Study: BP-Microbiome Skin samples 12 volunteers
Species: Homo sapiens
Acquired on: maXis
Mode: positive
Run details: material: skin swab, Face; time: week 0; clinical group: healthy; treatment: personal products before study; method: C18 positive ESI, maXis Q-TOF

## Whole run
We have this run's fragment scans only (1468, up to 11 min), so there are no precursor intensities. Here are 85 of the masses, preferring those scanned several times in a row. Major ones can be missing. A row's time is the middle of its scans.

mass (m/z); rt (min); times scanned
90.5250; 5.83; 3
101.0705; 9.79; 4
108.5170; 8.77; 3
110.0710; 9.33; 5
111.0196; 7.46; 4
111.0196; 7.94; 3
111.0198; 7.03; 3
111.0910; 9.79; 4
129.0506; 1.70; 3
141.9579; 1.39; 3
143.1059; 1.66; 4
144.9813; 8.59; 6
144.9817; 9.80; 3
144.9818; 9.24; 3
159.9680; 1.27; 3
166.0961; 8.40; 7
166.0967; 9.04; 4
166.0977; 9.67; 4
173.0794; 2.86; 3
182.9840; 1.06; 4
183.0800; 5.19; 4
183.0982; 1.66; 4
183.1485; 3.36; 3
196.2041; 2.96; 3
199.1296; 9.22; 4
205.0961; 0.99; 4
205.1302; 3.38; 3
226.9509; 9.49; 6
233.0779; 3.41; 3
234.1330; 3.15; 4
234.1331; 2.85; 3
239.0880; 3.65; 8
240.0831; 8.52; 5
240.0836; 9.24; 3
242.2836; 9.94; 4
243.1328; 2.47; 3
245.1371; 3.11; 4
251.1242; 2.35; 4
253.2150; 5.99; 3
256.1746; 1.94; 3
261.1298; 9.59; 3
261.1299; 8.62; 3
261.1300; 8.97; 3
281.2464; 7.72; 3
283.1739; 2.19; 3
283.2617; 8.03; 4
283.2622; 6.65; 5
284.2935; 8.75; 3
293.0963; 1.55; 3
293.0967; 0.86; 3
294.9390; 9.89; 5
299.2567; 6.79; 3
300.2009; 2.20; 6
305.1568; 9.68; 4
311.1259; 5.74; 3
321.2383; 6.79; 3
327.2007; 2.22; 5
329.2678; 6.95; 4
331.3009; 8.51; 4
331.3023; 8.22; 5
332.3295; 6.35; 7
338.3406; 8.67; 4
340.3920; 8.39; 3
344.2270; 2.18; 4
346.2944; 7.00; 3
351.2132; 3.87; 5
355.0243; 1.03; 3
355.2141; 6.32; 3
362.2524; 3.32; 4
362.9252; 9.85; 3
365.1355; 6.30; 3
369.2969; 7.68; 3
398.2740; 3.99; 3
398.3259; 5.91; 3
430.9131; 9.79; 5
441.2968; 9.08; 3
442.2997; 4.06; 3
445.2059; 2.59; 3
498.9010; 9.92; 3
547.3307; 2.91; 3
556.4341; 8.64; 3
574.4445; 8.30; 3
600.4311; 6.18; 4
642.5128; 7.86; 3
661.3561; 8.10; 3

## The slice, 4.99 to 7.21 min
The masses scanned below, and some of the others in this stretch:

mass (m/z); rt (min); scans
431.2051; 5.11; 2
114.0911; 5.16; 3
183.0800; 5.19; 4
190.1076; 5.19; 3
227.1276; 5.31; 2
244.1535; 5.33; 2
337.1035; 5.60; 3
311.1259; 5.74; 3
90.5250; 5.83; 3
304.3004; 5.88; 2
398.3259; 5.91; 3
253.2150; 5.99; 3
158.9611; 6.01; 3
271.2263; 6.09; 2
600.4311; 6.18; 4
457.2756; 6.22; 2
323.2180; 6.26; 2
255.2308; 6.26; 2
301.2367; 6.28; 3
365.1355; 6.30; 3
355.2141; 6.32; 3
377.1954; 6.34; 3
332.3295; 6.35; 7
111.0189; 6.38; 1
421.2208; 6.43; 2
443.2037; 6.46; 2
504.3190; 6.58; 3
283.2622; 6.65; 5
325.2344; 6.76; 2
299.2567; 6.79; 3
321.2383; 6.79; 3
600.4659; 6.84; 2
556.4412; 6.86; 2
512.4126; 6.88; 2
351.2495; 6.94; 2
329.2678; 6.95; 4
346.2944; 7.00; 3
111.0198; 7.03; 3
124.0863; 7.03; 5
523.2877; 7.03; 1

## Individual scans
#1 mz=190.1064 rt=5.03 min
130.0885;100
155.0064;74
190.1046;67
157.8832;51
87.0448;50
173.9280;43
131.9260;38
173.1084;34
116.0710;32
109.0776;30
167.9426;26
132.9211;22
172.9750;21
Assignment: Low-mass fragments fit 116.0710 C5H10NO2+, 87.0448 C4H7O2+.

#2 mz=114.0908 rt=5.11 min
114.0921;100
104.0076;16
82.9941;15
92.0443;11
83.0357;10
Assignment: Best ion formula, uncertain: C6H12NO+. A better scan would help confirm this.

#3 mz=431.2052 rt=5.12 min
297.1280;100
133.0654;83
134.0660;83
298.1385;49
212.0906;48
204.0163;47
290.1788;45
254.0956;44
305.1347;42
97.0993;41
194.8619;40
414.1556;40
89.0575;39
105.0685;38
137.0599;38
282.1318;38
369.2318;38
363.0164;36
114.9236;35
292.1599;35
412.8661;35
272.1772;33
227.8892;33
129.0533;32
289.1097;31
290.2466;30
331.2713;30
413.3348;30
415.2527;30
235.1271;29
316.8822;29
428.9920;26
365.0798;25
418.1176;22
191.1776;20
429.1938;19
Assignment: Ion formula C24H31O7+; adduct and structure open. A better scan would help confirm this. Some main peaks are unassigned, so the spectrum may be mixed.

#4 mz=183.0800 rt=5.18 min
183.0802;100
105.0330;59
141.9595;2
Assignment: C13H11O+; most likely C13H10O as [M+H]+. No structure assigned. A better scan would help confirm this. Confidence 0.72.
Fragment ions:
  105.0330 = C7H5O+ loss of C6H6
  183.0802 = precursor
Structure candidates for C13H10O [M+H]+, most likely first:
  Benzophenone, O=C(c1ccccc1)c1ccccc1 19%
  Atractylodin, CC=CC#CC#CC=Cc1ccco1 3%
  something else 78%

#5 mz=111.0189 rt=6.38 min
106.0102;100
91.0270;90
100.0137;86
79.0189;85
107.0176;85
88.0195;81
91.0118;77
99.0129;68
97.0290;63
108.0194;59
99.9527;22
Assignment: Precursor loses HF to 91.0118.

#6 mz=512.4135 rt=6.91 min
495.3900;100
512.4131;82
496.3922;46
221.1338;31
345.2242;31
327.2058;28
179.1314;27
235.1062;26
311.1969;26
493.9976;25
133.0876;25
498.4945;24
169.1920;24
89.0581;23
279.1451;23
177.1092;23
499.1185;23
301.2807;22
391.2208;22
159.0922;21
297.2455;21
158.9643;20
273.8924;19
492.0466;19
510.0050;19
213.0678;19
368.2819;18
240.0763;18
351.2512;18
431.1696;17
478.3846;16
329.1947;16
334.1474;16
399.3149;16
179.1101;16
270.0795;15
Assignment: Best ion formula, uncertain: C26H58NO8+. A better scan would help confirm this.

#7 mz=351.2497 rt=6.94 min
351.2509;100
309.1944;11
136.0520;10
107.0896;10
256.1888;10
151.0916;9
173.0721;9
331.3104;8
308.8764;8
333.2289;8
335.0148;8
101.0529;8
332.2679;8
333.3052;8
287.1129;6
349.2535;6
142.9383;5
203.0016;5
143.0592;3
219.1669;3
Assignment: Best ion formula, uncertain: C19H36NaO4+. This ion alone may not settle the call.

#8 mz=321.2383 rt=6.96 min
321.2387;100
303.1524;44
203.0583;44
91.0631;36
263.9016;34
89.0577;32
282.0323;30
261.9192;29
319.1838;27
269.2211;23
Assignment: Best ion formula, uncertain: C18H34NaO3+. This ion alone may not settle the call. Some main peaks are unassigned, so the spectrum may be mixed.

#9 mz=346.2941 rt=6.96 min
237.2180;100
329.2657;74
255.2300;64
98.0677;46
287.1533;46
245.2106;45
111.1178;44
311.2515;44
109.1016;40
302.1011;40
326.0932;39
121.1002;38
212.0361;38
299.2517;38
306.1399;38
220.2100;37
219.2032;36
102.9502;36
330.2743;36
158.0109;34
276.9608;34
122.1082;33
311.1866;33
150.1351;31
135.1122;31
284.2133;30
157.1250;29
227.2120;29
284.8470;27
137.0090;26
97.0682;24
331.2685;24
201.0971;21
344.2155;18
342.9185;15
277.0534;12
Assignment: Best ion formula, uncertain: C19H40NO4+. A better scan would help confirm this. Some main peaks are unassigned, so the spectrum may be mixed.

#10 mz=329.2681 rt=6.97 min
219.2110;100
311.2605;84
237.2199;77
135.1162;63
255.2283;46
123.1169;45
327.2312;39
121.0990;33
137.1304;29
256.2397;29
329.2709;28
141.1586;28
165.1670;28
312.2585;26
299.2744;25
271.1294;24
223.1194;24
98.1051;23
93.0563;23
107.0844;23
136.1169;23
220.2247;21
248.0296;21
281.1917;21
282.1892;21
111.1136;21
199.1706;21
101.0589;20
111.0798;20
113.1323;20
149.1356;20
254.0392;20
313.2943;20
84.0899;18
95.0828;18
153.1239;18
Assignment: Likely the lipid MG 16:1 (C19H36O4, [M+H]+). Some main peaks are unassigned, so the spectrum may be mixed.

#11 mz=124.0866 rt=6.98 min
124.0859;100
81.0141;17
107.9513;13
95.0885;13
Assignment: Best ion formula, uncertain: C6H10N3+. A better scan would help confirm this.

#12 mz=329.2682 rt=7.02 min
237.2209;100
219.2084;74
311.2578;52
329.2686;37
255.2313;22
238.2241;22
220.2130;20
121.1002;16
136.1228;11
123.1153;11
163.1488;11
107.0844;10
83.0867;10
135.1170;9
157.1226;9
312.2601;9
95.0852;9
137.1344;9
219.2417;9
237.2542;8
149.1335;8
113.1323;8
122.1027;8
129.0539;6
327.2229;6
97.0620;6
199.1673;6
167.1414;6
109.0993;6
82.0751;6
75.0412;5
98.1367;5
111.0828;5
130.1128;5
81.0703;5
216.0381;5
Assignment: C19H37O4+; most likely C19H36O4 as [M+H]+. No structure assigned. Confidence 0.83.
Fragment ions:
  81.0703 = C6H9+
  83.0867 = C6H11+
  95.0852 = C7H11+
  107.0844 = C8H11+
  113.1323 = C8H17+
  121.1002 = C9H13+
  123.1153 = C9H15+
  129.0539 = C6H9O3+
  135.1170 = C10H15+
  149.1335 = C11H17+
  157.1226 = C9H17O2+
  163.1488 = C12H19+
  167.1414 = C11H19O+
  199.1673 = C12H23O2+
  237.2209 = C16H29O+ loss of C3H8O3
  255.2313 = C16H31O2+ loss of C3H6O2
  311.2578 = C19H35O3+ loss of H2O
  329.2686 = precursor

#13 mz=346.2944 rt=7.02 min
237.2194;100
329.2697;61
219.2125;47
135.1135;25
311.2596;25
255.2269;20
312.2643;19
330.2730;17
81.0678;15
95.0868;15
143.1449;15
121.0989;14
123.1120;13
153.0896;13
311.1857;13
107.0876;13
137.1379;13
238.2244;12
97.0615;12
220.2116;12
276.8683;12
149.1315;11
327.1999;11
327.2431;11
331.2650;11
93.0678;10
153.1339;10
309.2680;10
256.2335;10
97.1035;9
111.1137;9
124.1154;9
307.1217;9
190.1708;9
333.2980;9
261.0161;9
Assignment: Elutes with scan 10, and together they fit one molecule, C19H36O4, as [M+H]+ there and [M+NH4]+ here. So this ion is probably C19H40NO4+.
Fragment ions:
  95.0868 = C7H11+
  149.1315 = C11H17+
  153.0896 = C9H13O2+
  219.2125 = C16H27+
  237.2194 = C16H29O+
  311.2596 = C19H35O3+ loss of H2O + NH3
  329.2697 = C19H37O4+ loss of NH3

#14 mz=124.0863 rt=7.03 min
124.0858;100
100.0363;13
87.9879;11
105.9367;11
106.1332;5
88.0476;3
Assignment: Best ion formula, uncertain: C6H10N3+. A better scan would help confirm this.

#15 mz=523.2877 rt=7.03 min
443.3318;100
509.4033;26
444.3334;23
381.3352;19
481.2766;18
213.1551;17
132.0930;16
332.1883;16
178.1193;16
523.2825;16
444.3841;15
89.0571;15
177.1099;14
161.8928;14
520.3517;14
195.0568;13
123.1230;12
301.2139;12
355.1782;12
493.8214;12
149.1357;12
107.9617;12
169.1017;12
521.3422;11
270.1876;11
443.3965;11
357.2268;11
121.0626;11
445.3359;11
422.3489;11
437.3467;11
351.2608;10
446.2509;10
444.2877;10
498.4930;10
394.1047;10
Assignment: Precursor loses C2H2O to 481.2766, SO3 to 443.3318. Low-mass fragments fit 169.1017 C13H13+.

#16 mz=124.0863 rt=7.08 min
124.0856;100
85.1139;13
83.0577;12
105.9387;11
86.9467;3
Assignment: Ion formula C6H10N3+; adduct and structure open. A better scan would help confirm this.

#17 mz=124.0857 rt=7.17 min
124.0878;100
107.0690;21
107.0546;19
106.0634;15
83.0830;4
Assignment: Ion formula C6H10N3+; adduct and structure open. A better scan would help confirm this.

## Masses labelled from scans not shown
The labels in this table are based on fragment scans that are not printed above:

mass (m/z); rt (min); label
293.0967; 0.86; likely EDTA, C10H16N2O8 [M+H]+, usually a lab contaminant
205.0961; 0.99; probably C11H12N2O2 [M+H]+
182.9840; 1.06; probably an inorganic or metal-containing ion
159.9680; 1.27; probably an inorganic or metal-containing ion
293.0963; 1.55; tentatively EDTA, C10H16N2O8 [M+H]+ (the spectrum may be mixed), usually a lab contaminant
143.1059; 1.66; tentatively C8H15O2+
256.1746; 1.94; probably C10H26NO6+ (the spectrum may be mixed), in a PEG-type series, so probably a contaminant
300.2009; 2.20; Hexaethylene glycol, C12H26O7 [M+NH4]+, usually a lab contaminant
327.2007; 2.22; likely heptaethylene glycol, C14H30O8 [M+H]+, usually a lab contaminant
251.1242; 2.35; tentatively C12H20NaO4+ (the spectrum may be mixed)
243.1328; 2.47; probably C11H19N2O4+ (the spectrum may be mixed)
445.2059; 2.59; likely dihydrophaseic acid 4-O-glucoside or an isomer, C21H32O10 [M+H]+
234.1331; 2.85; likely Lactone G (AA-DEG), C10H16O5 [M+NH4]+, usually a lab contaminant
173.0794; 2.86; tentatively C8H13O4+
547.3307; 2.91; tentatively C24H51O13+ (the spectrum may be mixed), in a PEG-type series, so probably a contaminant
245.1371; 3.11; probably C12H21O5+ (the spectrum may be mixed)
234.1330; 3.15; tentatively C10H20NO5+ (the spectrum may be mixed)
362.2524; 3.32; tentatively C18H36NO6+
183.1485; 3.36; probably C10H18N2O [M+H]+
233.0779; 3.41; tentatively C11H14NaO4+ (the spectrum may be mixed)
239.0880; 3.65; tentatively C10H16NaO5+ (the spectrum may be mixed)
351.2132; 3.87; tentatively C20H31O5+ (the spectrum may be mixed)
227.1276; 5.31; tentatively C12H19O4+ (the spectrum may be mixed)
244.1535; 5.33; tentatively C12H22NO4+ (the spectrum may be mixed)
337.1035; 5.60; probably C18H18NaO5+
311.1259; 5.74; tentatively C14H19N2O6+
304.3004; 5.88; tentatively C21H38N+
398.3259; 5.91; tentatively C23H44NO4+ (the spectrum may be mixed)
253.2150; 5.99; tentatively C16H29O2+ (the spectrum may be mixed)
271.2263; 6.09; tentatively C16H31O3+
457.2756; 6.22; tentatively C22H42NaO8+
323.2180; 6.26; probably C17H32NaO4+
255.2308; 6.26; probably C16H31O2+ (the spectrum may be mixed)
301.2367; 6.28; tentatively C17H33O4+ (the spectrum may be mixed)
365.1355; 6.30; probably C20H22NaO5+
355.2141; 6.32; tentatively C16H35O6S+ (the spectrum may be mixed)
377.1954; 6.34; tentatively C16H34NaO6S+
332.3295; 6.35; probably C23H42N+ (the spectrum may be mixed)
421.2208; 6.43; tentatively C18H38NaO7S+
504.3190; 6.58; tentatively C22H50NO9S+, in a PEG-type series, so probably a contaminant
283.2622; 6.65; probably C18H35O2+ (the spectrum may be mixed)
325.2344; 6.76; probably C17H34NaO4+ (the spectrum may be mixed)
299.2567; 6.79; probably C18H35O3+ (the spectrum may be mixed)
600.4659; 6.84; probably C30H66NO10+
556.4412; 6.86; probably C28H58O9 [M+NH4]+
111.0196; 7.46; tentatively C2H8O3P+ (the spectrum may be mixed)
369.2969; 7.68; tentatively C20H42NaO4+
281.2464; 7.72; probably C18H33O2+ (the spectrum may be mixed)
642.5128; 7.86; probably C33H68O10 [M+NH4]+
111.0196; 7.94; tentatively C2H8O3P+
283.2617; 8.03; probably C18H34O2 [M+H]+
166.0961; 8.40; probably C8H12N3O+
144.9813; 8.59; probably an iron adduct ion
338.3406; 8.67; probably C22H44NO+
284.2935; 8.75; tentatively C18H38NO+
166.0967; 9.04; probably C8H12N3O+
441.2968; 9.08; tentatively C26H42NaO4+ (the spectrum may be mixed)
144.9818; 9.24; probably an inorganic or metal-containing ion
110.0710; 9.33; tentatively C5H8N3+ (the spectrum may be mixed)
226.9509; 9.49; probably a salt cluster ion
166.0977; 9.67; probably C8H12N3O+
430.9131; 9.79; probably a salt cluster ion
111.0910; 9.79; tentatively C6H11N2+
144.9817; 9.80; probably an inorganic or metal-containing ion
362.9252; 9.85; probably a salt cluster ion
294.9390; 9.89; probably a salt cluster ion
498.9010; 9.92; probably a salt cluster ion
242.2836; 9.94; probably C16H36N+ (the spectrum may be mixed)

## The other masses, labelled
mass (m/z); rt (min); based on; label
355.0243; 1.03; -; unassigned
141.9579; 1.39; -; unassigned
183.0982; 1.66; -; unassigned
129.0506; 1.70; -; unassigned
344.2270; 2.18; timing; probably [M+NH4]+ of the molecule that gives 327.2007 (likely heptaethylene glycol), usually a lab contaminant
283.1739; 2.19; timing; probably [M+H]+ of the molecule that gives 300.2009 (Hexaethylene glycol), usually a lab contaminant
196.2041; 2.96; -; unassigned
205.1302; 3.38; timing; probably [M+Na]+ of the molecule that gives 183.1485 (C10H18N2O)
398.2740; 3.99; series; likely a PEG-type polymer or detergent, one of a series with steps of C2H4O
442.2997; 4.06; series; likely a PEG-type polymer or detergent, one of a series with steps of C2H4O
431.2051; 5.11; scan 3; probably C24H31O7+ (the spectrum may be mixed)
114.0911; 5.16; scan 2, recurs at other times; tentatively C6H12NO+ (perhaps background, or a peak's tail)
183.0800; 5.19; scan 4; probably C13H10O [M+H]+
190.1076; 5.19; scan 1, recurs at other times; unassigned (perhaps background, or a peak's tail)
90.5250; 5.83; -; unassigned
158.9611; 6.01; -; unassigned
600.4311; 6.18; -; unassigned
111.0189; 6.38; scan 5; unassigned
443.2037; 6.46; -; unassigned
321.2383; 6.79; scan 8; tentatively C18H34NaO3+ (the spectrum may be mixed)
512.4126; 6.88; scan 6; tentatively C26H58NO8+
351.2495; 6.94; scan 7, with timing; probably [M+Na]+ of the molecule that gives 329.2678 (likely MG 16:1)
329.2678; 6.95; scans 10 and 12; likely MG 16:1, C19H36O4 [M+H]+ (the spectrum may be mixed)
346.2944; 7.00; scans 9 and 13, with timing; probably [M+NH4]+ of the molecule that gives 329.2678 (likely MG 16:1)
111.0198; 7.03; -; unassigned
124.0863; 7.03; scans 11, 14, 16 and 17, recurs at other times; tentatively C6H10N3+ (perhaps background, or a peak's tail)
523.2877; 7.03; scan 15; unassigned
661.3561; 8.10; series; likely a PEG-type polymer or detergent, one of a series with steps of C2H4O
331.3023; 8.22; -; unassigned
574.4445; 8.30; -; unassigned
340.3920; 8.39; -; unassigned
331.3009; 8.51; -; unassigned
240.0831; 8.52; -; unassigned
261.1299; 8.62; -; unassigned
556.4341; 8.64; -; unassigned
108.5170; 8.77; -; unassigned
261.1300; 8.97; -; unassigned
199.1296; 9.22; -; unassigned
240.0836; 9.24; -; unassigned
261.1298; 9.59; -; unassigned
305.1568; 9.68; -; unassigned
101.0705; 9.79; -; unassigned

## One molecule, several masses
- At 2.20 min, 2 masses probably come from one molecule, Hexaethylene glycol (C12H26O7), usually a lab contaminant: 300.2009 [M+NH4]+ and 283.1739 [M+H]+.
- At 2.22 min, 2 masses probably come from one molecule, likely heptaethylene glycol (C14H30O8), usually a lab contaminant: 327.2007 [M+H]+ and 344.2270 [M+NH4]+.
- At 3.36 min, 2 masses probably come from one molecule, C10H18N2O: 183.1485 [M+H]+ and 205.1302 [M+Na]+.
- At 6.95 min, 3 masses probably come from one molecule, likely MG 16:1 (C19H36O4): 329.2678 [M+H]+, 351.2495 [M+Na]+ and 346.2944 [M+NH4]+.